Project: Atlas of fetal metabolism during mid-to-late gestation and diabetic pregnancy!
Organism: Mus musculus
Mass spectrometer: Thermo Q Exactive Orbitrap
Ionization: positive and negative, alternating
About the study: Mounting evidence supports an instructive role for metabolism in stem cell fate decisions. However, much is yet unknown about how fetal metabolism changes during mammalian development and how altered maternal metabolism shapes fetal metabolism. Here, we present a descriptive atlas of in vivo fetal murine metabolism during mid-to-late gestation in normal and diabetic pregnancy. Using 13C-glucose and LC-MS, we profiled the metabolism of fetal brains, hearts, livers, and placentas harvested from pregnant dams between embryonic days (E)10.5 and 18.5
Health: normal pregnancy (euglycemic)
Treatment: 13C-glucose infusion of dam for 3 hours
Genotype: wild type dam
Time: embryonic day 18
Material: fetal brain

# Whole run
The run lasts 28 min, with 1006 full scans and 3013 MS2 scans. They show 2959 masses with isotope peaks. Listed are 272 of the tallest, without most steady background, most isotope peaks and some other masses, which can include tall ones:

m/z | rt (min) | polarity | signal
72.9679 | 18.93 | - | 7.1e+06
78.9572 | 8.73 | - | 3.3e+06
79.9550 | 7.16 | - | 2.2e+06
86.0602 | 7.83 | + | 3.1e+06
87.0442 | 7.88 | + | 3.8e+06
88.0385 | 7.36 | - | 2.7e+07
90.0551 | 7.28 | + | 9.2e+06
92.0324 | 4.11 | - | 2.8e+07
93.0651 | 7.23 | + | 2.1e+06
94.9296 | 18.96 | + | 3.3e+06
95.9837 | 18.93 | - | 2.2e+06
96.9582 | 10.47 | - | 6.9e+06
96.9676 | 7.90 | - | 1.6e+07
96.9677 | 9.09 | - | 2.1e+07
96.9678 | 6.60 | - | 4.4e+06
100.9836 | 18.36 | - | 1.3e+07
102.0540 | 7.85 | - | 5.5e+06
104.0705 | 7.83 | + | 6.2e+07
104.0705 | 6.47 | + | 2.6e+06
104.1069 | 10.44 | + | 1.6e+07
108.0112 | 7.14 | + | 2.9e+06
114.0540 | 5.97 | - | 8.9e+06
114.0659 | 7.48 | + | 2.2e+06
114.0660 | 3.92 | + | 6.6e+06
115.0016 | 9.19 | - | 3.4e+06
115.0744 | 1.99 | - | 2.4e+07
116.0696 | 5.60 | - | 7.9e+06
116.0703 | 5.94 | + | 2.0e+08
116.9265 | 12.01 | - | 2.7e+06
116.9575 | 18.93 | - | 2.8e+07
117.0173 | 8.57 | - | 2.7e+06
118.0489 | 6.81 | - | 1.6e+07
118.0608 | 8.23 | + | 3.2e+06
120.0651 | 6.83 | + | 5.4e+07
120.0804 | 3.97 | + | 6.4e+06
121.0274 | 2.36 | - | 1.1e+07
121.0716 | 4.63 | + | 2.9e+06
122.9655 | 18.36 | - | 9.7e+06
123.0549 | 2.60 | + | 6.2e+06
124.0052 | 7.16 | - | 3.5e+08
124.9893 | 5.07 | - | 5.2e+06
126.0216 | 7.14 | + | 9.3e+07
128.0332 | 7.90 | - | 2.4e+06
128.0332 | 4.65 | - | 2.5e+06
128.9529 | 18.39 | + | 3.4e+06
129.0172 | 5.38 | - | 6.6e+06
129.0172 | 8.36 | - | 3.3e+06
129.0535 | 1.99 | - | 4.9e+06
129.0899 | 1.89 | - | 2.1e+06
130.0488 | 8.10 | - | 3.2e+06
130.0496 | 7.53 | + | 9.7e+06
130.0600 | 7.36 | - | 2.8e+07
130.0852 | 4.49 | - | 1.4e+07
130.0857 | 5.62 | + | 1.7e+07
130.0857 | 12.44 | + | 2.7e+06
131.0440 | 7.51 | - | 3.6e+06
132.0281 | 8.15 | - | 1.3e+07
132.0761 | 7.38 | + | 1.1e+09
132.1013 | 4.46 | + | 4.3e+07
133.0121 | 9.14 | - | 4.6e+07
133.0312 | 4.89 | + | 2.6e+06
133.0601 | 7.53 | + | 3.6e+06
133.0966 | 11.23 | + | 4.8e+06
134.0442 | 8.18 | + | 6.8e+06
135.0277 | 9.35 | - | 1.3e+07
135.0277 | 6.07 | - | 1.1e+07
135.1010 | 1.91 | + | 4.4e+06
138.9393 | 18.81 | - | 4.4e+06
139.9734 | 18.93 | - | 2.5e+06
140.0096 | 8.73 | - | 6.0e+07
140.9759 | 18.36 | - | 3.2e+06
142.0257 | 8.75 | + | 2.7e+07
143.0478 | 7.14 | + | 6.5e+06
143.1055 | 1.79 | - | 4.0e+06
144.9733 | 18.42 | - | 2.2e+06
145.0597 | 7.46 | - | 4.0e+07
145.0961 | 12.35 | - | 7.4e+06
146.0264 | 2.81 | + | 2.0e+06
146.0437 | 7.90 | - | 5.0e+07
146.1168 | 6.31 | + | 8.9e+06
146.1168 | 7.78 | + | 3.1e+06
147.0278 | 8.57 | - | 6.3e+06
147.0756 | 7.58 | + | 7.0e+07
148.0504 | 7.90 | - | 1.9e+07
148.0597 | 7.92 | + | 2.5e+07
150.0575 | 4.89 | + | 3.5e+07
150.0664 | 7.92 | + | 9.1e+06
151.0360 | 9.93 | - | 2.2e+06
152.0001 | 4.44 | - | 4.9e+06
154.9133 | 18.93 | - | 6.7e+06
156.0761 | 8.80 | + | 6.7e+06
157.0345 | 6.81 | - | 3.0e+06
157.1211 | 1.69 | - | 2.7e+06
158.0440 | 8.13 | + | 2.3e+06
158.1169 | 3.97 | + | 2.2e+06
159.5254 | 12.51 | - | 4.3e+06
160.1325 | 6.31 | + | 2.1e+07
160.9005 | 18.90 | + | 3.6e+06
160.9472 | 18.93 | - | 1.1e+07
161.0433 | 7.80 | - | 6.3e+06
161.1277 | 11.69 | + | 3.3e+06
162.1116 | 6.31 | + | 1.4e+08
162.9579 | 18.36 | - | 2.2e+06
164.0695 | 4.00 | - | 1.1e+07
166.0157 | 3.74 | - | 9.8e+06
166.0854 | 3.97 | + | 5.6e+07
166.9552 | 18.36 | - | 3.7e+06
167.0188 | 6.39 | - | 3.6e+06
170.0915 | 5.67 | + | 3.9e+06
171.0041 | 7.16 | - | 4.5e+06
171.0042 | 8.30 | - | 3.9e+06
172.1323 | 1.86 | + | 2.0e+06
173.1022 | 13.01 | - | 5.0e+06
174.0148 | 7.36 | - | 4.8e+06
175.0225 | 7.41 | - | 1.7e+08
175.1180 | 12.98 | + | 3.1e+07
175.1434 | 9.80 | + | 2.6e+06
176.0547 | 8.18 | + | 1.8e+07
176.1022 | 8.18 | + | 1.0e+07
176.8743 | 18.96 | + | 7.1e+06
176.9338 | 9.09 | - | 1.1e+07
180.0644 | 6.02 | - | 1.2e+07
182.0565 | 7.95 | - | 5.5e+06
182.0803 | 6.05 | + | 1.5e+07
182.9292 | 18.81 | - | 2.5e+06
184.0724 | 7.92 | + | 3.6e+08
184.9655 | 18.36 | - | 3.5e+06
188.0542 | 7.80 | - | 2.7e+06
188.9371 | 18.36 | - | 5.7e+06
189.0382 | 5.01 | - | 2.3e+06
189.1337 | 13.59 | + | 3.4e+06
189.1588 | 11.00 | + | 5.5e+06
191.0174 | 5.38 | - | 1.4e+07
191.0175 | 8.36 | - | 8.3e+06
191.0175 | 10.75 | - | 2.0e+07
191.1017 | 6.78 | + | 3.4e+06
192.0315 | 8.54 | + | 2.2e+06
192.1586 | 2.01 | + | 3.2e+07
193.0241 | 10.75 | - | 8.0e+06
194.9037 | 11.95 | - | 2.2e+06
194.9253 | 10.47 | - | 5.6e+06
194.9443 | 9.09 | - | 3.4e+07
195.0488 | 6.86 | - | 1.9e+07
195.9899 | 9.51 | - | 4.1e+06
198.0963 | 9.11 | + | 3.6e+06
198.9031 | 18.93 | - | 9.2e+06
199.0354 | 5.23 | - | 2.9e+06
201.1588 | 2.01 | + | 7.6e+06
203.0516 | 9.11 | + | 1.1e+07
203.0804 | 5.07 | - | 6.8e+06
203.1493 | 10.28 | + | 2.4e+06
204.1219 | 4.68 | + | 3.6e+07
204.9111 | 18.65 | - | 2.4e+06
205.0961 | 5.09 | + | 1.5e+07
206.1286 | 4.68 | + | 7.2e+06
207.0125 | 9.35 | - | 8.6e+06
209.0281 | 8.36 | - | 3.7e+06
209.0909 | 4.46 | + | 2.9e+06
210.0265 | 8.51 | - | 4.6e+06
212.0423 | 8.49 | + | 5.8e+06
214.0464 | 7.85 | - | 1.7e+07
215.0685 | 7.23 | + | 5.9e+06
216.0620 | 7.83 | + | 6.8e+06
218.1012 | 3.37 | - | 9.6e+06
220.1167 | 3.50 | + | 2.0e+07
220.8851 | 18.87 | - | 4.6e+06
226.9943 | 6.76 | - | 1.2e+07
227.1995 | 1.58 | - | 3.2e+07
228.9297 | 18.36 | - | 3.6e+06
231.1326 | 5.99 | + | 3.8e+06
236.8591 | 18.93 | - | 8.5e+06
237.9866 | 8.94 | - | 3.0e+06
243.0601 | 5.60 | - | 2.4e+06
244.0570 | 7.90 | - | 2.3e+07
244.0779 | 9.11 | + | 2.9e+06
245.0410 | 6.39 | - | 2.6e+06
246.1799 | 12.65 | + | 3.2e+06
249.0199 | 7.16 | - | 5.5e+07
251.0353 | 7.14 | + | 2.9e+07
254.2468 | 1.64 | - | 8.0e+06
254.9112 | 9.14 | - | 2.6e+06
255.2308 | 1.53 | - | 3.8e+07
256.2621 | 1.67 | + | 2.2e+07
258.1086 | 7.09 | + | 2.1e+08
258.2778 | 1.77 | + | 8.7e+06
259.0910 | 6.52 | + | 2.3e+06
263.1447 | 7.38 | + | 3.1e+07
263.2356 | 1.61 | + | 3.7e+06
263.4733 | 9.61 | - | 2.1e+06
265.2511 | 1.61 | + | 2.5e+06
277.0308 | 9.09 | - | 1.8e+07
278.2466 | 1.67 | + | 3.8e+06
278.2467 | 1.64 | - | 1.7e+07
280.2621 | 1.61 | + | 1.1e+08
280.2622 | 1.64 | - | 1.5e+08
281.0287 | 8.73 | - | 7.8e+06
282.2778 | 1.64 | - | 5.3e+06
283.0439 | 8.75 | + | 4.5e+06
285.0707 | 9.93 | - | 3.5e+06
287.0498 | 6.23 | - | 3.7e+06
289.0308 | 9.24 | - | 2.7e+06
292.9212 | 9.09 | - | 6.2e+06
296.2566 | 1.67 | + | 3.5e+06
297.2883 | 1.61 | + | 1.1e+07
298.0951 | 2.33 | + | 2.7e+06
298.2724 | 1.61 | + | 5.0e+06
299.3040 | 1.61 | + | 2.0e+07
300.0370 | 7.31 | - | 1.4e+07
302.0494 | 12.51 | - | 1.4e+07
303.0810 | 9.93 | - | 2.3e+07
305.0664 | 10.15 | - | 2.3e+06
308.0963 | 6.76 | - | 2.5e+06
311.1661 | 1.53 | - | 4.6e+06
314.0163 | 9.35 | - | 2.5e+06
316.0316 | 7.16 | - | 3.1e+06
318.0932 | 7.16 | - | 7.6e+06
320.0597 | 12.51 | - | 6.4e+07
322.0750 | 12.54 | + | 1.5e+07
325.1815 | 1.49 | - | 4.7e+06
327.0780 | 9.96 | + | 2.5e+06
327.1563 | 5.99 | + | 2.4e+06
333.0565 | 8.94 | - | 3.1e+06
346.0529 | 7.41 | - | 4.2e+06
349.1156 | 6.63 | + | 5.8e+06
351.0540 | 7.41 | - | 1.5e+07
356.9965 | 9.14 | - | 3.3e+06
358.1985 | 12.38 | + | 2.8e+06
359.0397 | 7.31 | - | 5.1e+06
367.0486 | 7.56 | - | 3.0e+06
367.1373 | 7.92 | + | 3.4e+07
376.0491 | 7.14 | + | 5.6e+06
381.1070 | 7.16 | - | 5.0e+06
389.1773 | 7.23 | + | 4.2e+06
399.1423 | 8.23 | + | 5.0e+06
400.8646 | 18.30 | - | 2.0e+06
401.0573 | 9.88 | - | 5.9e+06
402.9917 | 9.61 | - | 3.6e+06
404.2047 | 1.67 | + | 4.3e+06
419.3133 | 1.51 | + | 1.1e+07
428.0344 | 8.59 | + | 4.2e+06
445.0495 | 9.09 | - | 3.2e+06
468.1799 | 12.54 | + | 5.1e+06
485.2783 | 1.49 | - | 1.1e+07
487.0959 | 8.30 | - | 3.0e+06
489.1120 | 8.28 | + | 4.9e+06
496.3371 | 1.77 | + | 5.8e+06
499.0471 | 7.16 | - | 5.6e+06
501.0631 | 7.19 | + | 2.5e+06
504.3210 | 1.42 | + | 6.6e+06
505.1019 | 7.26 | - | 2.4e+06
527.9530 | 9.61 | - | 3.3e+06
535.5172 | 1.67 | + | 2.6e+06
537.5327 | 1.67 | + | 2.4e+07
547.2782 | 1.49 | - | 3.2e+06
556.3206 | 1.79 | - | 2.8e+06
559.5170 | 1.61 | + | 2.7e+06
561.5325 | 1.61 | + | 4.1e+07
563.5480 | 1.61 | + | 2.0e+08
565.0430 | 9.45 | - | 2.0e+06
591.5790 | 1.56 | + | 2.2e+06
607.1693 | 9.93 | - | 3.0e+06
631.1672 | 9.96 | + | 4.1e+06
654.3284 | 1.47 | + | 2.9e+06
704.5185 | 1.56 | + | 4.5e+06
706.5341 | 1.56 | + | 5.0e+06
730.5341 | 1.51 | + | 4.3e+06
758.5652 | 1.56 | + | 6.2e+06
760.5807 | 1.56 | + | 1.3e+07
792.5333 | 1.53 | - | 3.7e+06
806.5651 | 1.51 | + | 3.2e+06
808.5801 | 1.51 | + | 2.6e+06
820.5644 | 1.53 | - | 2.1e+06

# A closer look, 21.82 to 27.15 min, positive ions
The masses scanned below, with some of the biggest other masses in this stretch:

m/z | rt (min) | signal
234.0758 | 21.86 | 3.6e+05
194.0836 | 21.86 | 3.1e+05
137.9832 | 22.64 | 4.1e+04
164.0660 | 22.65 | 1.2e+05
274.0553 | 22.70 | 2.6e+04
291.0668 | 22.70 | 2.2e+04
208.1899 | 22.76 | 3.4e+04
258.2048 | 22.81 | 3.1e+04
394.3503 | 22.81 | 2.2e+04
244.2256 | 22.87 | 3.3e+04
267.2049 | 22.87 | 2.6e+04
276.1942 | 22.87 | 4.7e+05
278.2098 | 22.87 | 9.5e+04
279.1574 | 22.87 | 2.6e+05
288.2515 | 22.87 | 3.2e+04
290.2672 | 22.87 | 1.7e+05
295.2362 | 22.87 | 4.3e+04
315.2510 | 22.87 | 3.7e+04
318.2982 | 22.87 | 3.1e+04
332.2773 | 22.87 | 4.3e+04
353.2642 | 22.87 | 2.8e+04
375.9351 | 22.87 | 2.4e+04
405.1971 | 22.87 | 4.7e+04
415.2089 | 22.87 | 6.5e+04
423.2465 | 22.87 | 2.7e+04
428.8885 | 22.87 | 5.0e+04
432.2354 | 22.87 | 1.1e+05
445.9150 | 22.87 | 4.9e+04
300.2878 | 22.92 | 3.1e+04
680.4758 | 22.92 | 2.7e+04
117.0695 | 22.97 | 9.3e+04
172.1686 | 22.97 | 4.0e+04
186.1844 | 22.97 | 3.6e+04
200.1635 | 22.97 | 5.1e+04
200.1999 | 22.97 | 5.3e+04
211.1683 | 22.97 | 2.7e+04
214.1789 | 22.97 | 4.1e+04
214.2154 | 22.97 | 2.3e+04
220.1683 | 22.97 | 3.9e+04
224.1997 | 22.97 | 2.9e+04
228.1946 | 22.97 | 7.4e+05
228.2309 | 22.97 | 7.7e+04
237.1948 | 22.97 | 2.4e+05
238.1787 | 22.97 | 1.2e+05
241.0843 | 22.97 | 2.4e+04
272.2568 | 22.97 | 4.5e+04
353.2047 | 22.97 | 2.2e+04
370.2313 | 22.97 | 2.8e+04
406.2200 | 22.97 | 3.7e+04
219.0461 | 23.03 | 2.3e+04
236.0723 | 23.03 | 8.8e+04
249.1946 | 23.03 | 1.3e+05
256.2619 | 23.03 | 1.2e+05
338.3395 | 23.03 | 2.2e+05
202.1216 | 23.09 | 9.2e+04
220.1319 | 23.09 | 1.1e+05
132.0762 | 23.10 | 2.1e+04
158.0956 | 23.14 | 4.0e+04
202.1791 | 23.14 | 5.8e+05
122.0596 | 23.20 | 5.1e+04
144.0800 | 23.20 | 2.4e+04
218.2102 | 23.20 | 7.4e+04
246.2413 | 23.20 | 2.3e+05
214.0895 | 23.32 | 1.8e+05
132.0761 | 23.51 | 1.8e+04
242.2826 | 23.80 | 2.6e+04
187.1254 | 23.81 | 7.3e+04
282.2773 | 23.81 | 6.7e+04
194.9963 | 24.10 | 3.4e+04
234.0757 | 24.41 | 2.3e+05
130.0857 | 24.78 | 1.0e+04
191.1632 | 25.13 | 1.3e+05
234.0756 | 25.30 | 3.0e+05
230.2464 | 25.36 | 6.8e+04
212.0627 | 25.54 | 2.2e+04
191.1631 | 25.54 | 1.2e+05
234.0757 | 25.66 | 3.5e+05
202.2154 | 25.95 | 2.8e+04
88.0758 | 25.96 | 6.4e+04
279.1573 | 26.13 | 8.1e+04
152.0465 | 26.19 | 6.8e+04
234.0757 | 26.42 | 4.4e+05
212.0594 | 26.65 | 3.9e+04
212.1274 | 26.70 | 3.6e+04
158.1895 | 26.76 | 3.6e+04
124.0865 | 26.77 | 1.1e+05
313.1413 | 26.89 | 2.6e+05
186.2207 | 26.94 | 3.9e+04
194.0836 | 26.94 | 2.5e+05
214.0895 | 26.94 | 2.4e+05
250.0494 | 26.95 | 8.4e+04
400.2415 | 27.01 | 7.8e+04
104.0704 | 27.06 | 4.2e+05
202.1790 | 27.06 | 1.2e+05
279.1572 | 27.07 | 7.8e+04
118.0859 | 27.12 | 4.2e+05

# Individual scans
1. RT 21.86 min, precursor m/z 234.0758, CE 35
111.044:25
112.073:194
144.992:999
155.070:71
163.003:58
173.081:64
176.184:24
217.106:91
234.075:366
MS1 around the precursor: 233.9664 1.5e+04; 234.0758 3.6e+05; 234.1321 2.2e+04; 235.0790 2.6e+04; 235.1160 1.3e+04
[M+Na]+ of C7H17NO4S; best candidate, uncertain: C[N+](C)(CCO)CCCS(=O)(=O)[O-]. Class: Organic sulfonic acids and derivatives.
Ranked candidates for C7H17NO4S [M+Na]+:
  C[N+](C)(CCO)CCCS(=O)(=O)[O-], p=0.59
  none of these, p=0.41
Fragment ions:
  112.073: C4H11NNaO+
  144.992: C3H6NaO3S+
  163.003: C3H8NaO4S+
  234.075: precursor

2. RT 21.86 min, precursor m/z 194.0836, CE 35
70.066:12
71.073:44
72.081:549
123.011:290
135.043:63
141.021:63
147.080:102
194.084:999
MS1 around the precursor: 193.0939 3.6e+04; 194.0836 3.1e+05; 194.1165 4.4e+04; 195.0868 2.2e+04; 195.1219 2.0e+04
Tentative composition C7H16NO3S+.
Fragment ions:
  72.081: C4H10N+
  123.011: C3H7O3S+
  194.084: precursor

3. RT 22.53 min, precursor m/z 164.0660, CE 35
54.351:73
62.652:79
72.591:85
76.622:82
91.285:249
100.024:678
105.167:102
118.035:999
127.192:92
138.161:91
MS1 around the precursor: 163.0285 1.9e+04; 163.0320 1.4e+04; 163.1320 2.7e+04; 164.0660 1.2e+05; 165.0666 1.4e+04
Probably not a sample metabolite as such: magnesium adduct ion, MgC6H10N3O+. A better scan would help confirm this.

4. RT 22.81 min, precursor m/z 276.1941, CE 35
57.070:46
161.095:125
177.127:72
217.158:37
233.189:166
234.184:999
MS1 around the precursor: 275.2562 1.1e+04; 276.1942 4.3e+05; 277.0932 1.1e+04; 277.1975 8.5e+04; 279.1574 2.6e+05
The ion is C17H26NO2+.
Fragment ions:
  57.070: C4H9+
  161.095: C11H13O+
  177.127: C12H17O+
  233.189: C16H25O+
  234.184: C15H24NO+

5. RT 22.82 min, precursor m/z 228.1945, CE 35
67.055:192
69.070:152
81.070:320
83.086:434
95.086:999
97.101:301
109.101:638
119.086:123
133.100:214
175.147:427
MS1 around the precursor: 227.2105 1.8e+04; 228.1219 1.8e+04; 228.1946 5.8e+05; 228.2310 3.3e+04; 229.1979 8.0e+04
The ion is C13H26NO2+. Class: Fatty Acyls.
Fragment ions:
  67.055: C5H7+
  69.070: C5H9+
  81.070: C6H9+
  83.086: C6H11+
  95.086: C7H11+
  97.101: C7H13+
  109.101: C8H13+
  119.086: C9H11+
  133.100: C10H13+
  175.147: C13H19+

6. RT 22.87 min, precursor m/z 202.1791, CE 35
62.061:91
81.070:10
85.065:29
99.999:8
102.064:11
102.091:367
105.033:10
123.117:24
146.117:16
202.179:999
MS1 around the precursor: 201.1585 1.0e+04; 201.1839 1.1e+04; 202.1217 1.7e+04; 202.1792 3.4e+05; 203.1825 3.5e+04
Level 2: 4-Hydroxy-1-(2-hydroxyethyl)-2,2,6,6-tetramethylpiperidine | C11H23NO2 | [M+H]+ | CC1(C)CC(O)CC(C)(C)N1CCO.
Fragment ions:
  62.061: C2H8NO+
  81.070: C6H9+
  85.065: C5H9O+
  102.091: C5H12NO+
  123.117: C9H15+
  146.117: C7H16NO2+
  202.179: precursor

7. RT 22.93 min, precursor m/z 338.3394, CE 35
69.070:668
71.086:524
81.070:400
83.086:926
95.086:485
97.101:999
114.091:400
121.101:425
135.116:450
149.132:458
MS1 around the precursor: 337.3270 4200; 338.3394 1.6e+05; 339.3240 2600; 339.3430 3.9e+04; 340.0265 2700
Tentative: FA 22:1 amide (C22H43NO, [M+H]+). Belongs to fatty acid amide.
Fragment ions:
  69.070: C5H9+
  71.086: C5H11+
  81.070: C6H9+
  83.086: C6H11+
  95.086: C7H11+
  97.101: C7H13+
  114.091: C6H12NO+
  121.101: C9H13+
  135.116: C10H15+
  149.132: C11H17+

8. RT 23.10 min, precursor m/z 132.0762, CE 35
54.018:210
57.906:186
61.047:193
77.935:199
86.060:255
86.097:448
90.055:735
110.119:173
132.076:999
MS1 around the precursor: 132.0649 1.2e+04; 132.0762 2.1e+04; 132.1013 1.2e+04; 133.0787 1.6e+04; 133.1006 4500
Low-mass fragments fit 90.055 C3H8NO2+, 86.060 C4H8NO+. The spectrum may be mixed.

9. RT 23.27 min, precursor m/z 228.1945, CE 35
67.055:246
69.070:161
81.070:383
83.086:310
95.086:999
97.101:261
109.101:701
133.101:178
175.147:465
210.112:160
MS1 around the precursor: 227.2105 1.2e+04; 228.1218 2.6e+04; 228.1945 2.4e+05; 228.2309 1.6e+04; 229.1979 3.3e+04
The ion is C13H26NO2+.
Fragment ions:
  67.055: C5H7+
  69.070: C5H9+
  81.070: C6H9+
  83.086: C6H11+
  95.086: C7H11+
  97.101: C7H13+
  109.101: C8H13+
  133.101: C10H13+
  175.147: C13H19+

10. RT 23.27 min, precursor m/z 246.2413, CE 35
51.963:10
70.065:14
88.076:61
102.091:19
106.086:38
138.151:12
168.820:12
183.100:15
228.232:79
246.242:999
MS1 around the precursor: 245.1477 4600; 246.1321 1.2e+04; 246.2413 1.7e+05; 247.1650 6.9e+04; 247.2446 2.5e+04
The ion is C14H32NO2+.
Fragment ions:
  228.232: C14H30NO+
  246.242: precursor

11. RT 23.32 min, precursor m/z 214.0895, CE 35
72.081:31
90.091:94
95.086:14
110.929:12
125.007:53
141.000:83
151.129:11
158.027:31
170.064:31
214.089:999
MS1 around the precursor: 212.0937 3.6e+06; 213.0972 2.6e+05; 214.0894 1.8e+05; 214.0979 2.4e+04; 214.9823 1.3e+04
Losses from the precursor: C4H8 to 158.027. Low-mass fragments fit 95.086 C7H11+, 90.091 C4H12NO+, 72.081 C4H10N+.

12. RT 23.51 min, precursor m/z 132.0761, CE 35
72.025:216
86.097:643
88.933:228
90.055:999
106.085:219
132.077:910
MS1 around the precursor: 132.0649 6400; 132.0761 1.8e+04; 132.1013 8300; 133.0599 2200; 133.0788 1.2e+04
Low-mass fragments fit 90.055 C3H8NO2+.

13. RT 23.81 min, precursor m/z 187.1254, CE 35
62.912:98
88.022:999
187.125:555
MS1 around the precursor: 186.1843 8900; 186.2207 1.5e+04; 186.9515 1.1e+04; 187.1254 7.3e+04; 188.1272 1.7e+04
[M+H]+ of C9H18N2S, probably 3-cyclohexyl-1,1-dimethylthiourea, CN(C)C(=S)NC1CCCCC1. A better scan would help confirm this.
Ranked candidates for C9H18N2S [M+H]+:
  3-cyclohexyl-1,1-dimethylthiourea, CN(C)C(=S)NC1CCCCC1, p=0.73
  none of these, p=0.27
Fragment ions:
  88.022: C3H6NS+
  187.125: precursor

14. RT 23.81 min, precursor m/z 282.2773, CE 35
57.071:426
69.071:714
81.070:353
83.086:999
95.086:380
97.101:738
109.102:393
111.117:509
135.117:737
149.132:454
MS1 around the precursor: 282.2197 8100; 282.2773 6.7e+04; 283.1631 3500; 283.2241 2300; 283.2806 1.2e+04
The ion is C18H36NO+. Class: Fatty Acyls.
Fragment ions:
  57.071: C4H9+
  69.071: C5H9+
  81.070: C6H9+
  83.086: C6H11+
  95.086: C7H11+
  97.101: C7H13+
  109.102: C8H13+
  111.117: C8H15+
  135.117: C10H15+
  149.132: C11H17+

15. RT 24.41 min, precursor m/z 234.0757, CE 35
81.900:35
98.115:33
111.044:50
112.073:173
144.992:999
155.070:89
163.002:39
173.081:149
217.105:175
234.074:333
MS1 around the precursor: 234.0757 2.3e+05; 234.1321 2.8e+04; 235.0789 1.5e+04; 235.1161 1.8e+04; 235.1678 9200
[M+Na]+ of C7H17NO4S; best candidate, uncertain: C[N+](C)(CCO)CCCS(=O)(=O)[O-]. Class: Organic sulfonic acids and derivatives.
Ranked candidates for C7H17NO4S [M+Na]+:
  C[N+](C)(CCO)CCCS(=O)(=O)[O-], p=0.59
  none of these, p=0.41
Fragment ions:
  111.044: C6H7O2+
  112.073: C4H11NNaO+
  144.992: C3H6NaO3S+
  234.074: precursor

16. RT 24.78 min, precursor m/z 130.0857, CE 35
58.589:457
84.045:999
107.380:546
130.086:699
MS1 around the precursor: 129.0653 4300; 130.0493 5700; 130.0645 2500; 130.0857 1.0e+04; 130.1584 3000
The ion is C6H12NO2+. A better scan would help confirm this. The spectrum may be mixed.

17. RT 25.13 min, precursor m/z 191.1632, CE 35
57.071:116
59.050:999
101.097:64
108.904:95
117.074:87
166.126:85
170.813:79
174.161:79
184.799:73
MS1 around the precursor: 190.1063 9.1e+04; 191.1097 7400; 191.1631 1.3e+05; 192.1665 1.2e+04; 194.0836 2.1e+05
Likely formula C10H22O3 ([M+H]+, ion C10H23O3+). Class: Organooxygen compounds.
Ranked candidates for C10H22O3 [M+H]+:
  1-(1-butoxypropan-2-yloxy)propan-2-ol, CCCCOCC(C)OCC(C)O, p=0.19
  2-(2-butoxypropoxy)propan-1-ol, CCCCOC(C)COC(C)CO, p=0.03
  none of these, p=0.78
Fragment ions:
  57.071: C4H9+
  59.050: C3H7O+
  101.097: C6H13O+

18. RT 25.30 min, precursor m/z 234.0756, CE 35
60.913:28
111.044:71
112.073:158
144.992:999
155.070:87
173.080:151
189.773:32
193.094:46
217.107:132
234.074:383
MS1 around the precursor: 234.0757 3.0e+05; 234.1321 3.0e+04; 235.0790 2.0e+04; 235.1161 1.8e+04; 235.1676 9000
[M+Na]+ of C7H17NO4S; best candidate, uncertain: C[N+](C)(CCO)CCCS(=O)(=O)[O-]. Class: Organic sulfonic acids and derivatives.
Ranked candidates for C7H17NO4S [M+Na]+:
  C[N+](C)(CCO)CCCS(=O)(=O)[O-], p=0.59
  none of these, p=0.41
Fragment ions:
  111.044: C6H7O2+
  112.073: C4H11NNaO+
  144.992: C3H6NaO3S+
  234.074: precursor

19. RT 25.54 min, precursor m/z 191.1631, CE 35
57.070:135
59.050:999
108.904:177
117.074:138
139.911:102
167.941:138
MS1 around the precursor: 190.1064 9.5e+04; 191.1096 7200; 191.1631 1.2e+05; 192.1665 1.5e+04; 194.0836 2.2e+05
Likely formula C10H22O3 ([M+H]+, ion C10H23O3+). Class: Organooxygen compounds.
Ranked candidates for C10H22O3 [M+H]+:
  1-(1-butoxypropan-2-yloxy)propan-2-ol, CCCCOCC(C)OCC(C)O, p=0.19
  2-(2-butoxypropoxy)propan-1-ol, CCCCOC(C)COC(C)CO, p=0.03
  none of these, p=0.78
Fragment ions:
  57.070: C4H9+
  59.050: C3H7O+

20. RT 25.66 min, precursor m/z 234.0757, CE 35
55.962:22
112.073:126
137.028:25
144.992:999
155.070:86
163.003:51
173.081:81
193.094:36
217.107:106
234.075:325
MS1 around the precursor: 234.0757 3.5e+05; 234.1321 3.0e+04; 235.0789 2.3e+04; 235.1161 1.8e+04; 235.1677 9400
[M+Na]+ of C7H17NO4S; best candidate, uncertain: C[N+](C)(CCO)CCCS(=O)(=O)[O-]. Class: Organic sulfonic acids and derivatives.
Ranked candidates for C7H17NO4S [M+Na]+:
  C[N+](C)(CCO)CCCS(=O)(=O)[O-], p=0.59
  none of these, p=0.41
Fragment ions:
  112.073: C4H11NNaO+
  144.992: C3H6NaO3S+
  163.003: C3H8NaO4S+
  234.075: precursor

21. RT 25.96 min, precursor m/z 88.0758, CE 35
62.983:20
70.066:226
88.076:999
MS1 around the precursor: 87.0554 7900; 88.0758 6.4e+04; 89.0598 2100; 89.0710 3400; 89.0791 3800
The ion is C4H10NO+.
Ranked candidates for C4H9NO [M+H]+:
  2-(1-Aziridinyl)ethanol, OCCN1CC1, p=0.10
  (1-methylaziridin-2-yl)methanol, CN1CC1CO, p=0.05
  2-aminobut-3-en-2-ol, C=CC(C)(N)O, p=0.05
  3-aminobut-3-en-2-ol, C=C(N)C(C)O, p=0.04
  2-(methylamino)prop-2-en-1-ol, C=C(CO)NC, p=0.04
  none of these, p=0.72
Fragment ions:
  70.066: C4H8N+
  88.076: precursor

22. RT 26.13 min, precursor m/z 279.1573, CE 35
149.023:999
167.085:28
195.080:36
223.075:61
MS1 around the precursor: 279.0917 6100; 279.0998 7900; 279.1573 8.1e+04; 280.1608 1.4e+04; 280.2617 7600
Likely formula C16H22O4 ([M+H]+, ion C16H23O4+). Class: Benzene and substituted derivatives.
Ranked candidates for C16H22O4 [M+H]+:
  Diisobutyl phthalate, CC(C)COC(=O)c1ccccc1C(=O)OCC(C)C, p=0.29
  Dibutyl phthalate, CCCCOC(=O)c1ccccc1C(=O)OCCCC, p=0.07
  none of these, p=0.64
Fragment ions:
  149.023: C8H5O3+

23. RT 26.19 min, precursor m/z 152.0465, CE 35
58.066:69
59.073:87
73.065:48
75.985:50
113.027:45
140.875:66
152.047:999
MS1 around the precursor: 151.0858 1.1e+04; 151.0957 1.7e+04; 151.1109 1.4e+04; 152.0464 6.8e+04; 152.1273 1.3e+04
The ion is C6H11KNO+. This ion alone may not settle the call.
Fragment ions:
  58.066: C3H8N+
  73.065: C4H9O+
  152.047: precursor

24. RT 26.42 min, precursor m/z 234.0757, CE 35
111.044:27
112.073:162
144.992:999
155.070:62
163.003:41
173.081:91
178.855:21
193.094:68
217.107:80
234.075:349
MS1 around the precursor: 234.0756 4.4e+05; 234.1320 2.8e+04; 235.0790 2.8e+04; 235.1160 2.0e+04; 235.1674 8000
[M+Na]+ of C7H17NO4S; best candidate, uncertain: C[N+](C)(CCO)CCCS(=O)(=O)[O-]. Class: Organic sulfonic acids and derivatives.
Ranked candidates for C7H17NO4S [M+Na]+:
  C[N+](C)(CCO)CCCS(=O)(=O)[O-], p=0.59
  none of these, p=0.41
Fragment ions:
  112.073: C4H11NNaO+
  144.992: C3H6NaO3S+
  163.003: C3H8NaO4S+
  234.075: precursor

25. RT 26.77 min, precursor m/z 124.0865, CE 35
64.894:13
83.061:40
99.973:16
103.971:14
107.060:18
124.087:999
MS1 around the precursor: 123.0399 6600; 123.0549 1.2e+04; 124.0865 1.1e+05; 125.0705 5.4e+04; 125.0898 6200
The ion is C6H10N3+.
Fragment ions:
  83.061: C4H7N2+
  107.060: C6H7N2+
  124.087: precursor

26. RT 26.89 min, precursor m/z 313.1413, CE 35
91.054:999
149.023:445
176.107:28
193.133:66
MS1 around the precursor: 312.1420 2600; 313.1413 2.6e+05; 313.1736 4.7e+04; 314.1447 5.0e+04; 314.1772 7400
[M+H]+ of C19H20O4; probably Benzyl butyl phthalate, CCCCOC(=O)c1ccccc1C(=O)OCc1ccccc1 or a near isomer. Class: Benzene and substituted derivatives.
Fragment ions:
  91.054: C7H7+
  149.023: C8H5O3+

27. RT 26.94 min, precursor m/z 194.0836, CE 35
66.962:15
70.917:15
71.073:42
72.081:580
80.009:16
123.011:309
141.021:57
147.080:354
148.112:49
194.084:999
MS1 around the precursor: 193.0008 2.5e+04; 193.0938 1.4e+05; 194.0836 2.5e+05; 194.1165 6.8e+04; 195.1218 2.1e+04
Likely formula C7H17NO4S ([M+H-H2O]+, ion C7H16NO3S+). A better scan would help confirm this.
Ranked candidates for C7H17NO4S [M+H-H2O]+:
  3-[2-hydroxypropyl(methyl)amino]propane-1-sulfonic acid, CC(O)CN(C)CCCS(=O)(=O)O, p=0.32
  none of these, p=0.68
Fragment ions:
  72.081: C4H10N+
  123.011: C3H7O3S+
  194.084: precursor

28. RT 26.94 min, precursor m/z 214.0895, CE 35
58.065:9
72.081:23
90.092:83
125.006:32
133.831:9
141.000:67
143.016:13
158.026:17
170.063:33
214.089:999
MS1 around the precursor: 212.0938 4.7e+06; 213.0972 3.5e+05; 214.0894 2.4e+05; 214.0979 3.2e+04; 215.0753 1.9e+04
Candidate ion formulas, none certain: C10H16NO2S+ 0.43. Low-mass fragments fit 90.092 C4H12NO+, 72.081 C4H10N+, 58.065 C3H8N+.

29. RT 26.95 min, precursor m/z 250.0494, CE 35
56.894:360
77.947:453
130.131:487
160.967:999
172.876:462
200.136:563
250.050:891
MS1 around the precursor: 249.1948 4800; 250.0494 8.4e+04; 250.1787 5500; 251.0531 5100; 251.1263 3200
Reads as inorganic or metal-containing ion.

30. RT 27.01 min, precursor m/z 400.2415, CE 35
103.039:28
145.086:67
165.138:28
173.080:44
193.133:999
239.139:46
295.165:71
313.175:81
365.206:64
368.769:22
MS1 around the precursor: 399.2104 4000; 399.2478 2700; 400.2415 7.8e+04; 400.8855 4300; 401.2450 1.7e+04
Candidate ion formulas, none certain: C19H34N3O6+ 0.87. The first would be C19H33N3O6 as [M+H]+. If C19H34N3O6+: assigned ions: 365.206 C19H29N2O5+, 313.175 C15H25N2O5+, 295.165 C15H23N2O4+, 239.139 C12H19N2O3+, 193.133 C11H17N2O+, 173.080 C8H13O4+, 145.086 C7H13O3+.

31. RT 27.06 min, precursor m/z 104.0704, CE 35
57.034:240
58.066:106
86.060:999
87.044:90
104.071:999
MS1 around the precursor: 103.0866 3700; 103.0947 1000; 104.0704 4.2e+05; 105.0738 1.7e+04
[M+H]+ of C4H9NO2; best candidate, uncertain: 3-aminoisobutanoic acid, CC(CN)C(=O)O.
Ranked candidates for C4H9NO2 [M+H]+:
  3-aminoisobutanoic acid, CC(CN)C(=O)O, p=0.62
  none of these, p=0.38
Fragment ions:
  57.034: C3H5O+
  58.066: C3H8N+
  86.060: C4H8NO+
  87.044: C4H7O2+
  104.071: precursor

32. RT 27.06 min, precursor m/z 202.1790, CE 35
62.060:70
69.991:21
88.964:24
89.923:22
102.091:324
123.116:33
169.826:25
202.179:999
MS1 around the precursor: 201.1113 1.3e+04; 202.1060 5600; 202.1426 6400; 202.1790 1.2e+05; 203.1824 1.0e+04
[M+H]+ of C11H23NO2, probably 4-Hydroxy-1-(2-hydroxyethyl)-2,2,6,6-tetramethylpiperidine, CC1(C)CC(O)CC(C)(C)N1CCO. Class: Piperidines.
Ranked candidates for C11H23NO2 [M+H]+:
  4-Hydroxy-1-(2-hydroxyethyl)-2,2,6,6-tetramethylpiperidine, CC1(C)CC(O)CC(C)(C)N1CCO, p=0.77
  1-(2-hydroxyethyl)-2,2,5,6-tetramethylpiperidin-4-ol, CC1C(O)CC(C)(C)N(CCO)C1C, p=0.04
  1-(2-hydroxyethyl)-2,2,5,5-tetramethylpiperidin-4-ol, CC1(C)CN(CCO)C(C)(C)CC1O, p=0.04
  none of these, p=0.15
Fragment ions:
  62.060: C2H8NO+
  102.091: C5H12NO+
  123.116: C9H15+
  202.179: precursor

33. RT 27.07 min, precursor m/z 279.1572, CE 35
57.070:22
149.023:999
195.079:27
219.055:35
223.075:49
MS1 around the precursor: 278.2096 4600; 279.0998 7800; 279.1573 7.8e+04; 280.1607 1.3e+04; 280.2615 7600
[M+H]+ of C16H22O4; a weak lead is Dibutyl phthalate, CCCCOC(=O)c1ccccc1C(=O)OCCCC or something close to it. Class: Benzene and substituted derivatives.
Fragment ions:
  149.023: C8H5O3+

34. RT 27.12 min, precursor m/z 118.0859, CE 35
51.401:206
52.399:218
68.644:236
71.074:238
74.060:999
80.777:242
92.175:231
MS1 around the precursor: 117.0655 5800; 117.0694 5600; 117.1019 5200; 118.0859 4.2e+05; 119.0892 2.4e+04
Tentative composition C5H12NO2+.

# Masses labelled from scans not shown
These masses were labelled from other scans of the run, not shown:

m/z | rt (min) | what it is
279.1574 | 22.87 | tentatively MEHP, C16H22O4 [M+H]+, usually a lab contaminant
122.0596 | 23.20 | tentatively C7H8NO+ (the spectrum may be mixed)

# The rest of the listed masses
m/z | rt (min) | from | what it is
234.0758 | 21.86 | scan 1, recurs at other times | tentatively C[N+](C)(CCO)CCCS(=O)(=O)[O-], C7H17NO4S [M+Na]+, usually a lab contaminant (perhaps background, or a peak's tail)
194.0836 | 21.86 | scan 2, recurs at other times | tentatively C7H16NO3S+ (perhaps background, or a peak's tail)
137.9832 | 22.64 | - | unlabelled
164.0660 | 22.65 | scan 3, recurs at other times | probably a magnesium adduct ion (perhaps background, or a peak's tail)
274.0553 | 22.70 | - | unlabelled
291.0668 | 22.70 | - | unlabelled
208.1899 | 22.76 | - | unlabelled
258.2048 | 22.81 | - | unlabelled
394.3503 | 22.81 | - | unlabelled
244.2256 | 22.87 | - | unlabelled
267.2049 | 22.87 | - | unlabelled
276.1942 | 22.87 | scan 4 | C17H26NO2+
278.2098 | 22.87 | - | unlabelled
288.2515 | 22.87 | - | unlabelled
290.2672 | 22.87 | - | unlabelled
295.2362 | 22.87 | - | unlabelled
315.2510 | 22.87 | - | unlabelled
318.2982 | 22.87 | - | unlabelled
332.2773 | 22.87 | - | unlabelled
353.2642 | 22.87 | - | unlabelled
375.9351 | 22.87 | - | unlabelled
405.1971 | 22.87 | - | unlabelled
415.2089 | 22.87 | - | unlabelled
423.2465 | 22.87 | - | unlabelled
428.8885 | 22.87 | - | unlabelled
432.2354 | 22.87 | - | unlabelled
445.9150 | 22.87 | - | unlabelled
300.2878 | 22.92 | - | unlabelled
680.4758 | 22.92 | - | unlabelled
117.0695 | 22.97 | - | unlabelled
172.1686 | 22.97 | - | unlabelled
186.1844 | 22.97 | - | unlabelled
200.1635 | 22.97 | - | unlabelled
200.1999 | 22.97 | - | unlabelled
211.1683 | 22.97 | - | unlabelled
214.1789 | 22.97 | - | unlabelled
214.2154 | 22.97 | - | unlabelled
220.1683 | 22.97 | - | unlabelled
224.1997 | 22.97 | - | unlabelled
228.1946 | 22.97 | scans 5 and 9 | C13H26NO2+
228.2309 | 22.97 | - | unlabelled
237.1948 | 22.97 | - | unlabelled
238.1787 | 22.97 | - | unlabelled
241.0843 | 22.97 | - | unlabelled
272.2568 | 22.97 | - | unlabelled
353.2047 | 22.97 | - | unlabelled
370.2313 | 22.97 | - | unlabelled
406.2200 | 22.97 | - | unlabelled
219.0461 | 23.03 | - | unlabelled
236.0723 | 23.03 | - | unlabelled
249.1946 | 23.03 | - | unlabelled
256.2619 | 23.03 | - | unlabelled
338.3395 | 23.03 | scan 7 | tentatively FA 22:1 amide or an isomer, C22H43NO [M+H]+, usually a lab contaminant
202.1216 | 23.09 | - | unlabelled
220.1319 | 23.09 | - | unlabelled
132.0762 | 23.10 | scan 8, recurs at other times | unlabelled (perhaps background, or a peak's tail)
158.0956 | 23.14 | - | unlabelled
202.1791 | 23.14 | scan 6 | putatively 4-Hydroxy-1-(2-hydroxyethyl)-2,2,6,6-tetramethylpiperidine, C11H23NO2 [M+H]+, usually a lab contaminant
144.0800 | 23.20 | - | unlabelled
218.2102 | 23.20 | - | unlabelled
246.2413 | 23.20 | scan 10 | C14H32NO2+
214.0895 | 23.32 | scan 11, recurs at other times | unlabelled (perhaps background, or a peak's tail)
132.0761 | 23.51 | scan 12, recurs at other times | unlabelled (perhaps background, or a peak's tail)
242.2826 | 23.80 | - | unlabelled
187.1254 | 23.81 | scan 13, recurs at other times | likely 3-cyclohexyl-1,1-dimethylthiourea, C9H18N2S [M+H]+ (perhaps background, or a peak's tail)
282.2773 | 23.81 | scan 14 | C18H36NO+
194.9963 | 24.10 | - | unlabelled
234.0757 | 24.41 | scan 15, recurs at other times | tentatively C[N+](C)(CCO)CCCS(=O)(=O)[O-], C7H17NO4S [M+Na]+, usually a lab contaminant (perhaps background, or a peak's tail)
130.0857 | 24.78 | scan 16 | probably C6H12NO2+ (the spectrum may be mixed)
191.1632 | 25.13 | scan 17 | probably C10H22O3 [M+H]+
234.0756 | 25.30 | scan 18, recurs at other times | tentatively C[N+](C)(CCO)CCCS(=O)(=O)[O-], C7H17NO4S [M+Na]+, usually a lab contaminant (perhaps background, or a peak's tail)
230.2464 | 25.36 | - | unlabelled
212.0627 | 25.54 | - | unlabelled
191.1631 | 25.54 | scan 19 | probably C10H22O3 [M+H]+
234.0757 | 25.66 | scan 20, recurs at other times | tentatively C[N+](C)(CCO)CCCS(=O)(=O)[O-], C7H17NO4S [M+Na]+, usually a lab contaminant (perhaps background, or a peak's tail)
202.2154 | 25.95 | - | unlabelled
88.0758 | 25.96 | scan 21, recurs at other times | C4H10NO+ (perhaps background, or a peak's tail)
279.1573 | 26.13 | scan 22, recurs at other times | probably C16H22O4 [M+H]+ (perhaps background, or a peak's tail)
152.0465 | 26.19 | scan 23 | probably C6H11KNO+
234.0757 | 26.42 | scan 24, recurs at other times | tentatively C[N+](C)(CCO)CCCS(=O)(=O)[O-], C7H17NO4S [M+Na]+, usually a lab contaminant (perhaps background, or a peak's tail)
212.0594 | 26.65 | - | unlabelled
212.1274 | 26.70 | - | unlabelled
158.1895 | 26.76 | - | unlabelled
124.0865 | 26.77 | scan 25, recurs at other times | C6H10N3+ (perhaps background, or a peak's tail)
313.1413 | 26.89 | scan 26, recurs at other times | likely Benzyl butyl phthalate or an isomer, C19H20O4 [M+H]+, usually a lab contaminant (perhaps background, or a peak's tail)
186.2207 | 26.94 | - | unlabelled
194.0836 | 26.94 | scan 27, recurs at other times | probably C7H17NO4S [M+H-H2O]+ (perhaps background, or a peak's tail)
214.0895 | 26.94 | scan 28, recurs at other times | unlabelled (perhaps background, or a peak's tail)
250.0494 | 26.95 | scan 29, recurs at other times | probably an inorganic or metal-containing ion (perhaps background, or a peak's tail)
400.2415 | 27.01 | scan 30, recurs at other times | unlabelled (perhaps background, or a peak's tail)
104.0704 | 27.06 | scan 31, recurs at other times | tentatively 3-aminoisobutanoic acid, C4H9NO2 [M+H]+ (perhaps background, or a peak's tail)
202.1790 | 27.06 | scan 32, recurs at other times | likely 4-Hydroxy-1-(2-hydroxyethyl)-2,2,6,6-tetramethylpiperidine, C11H23NO2 [M+H]+, usually a lab contaminant (perhaps background, or a peak's tail)
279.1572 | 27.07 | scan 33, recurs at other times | tentatively Dibutyl phthalate or an isomer, C16H22O4 [M+H]+, usually a lab contaminant (perhaps background, or a peak's tail)
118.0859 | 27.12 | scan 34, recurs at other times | tentatively C5H12NO2+ (perhaps background, or a peak's tail)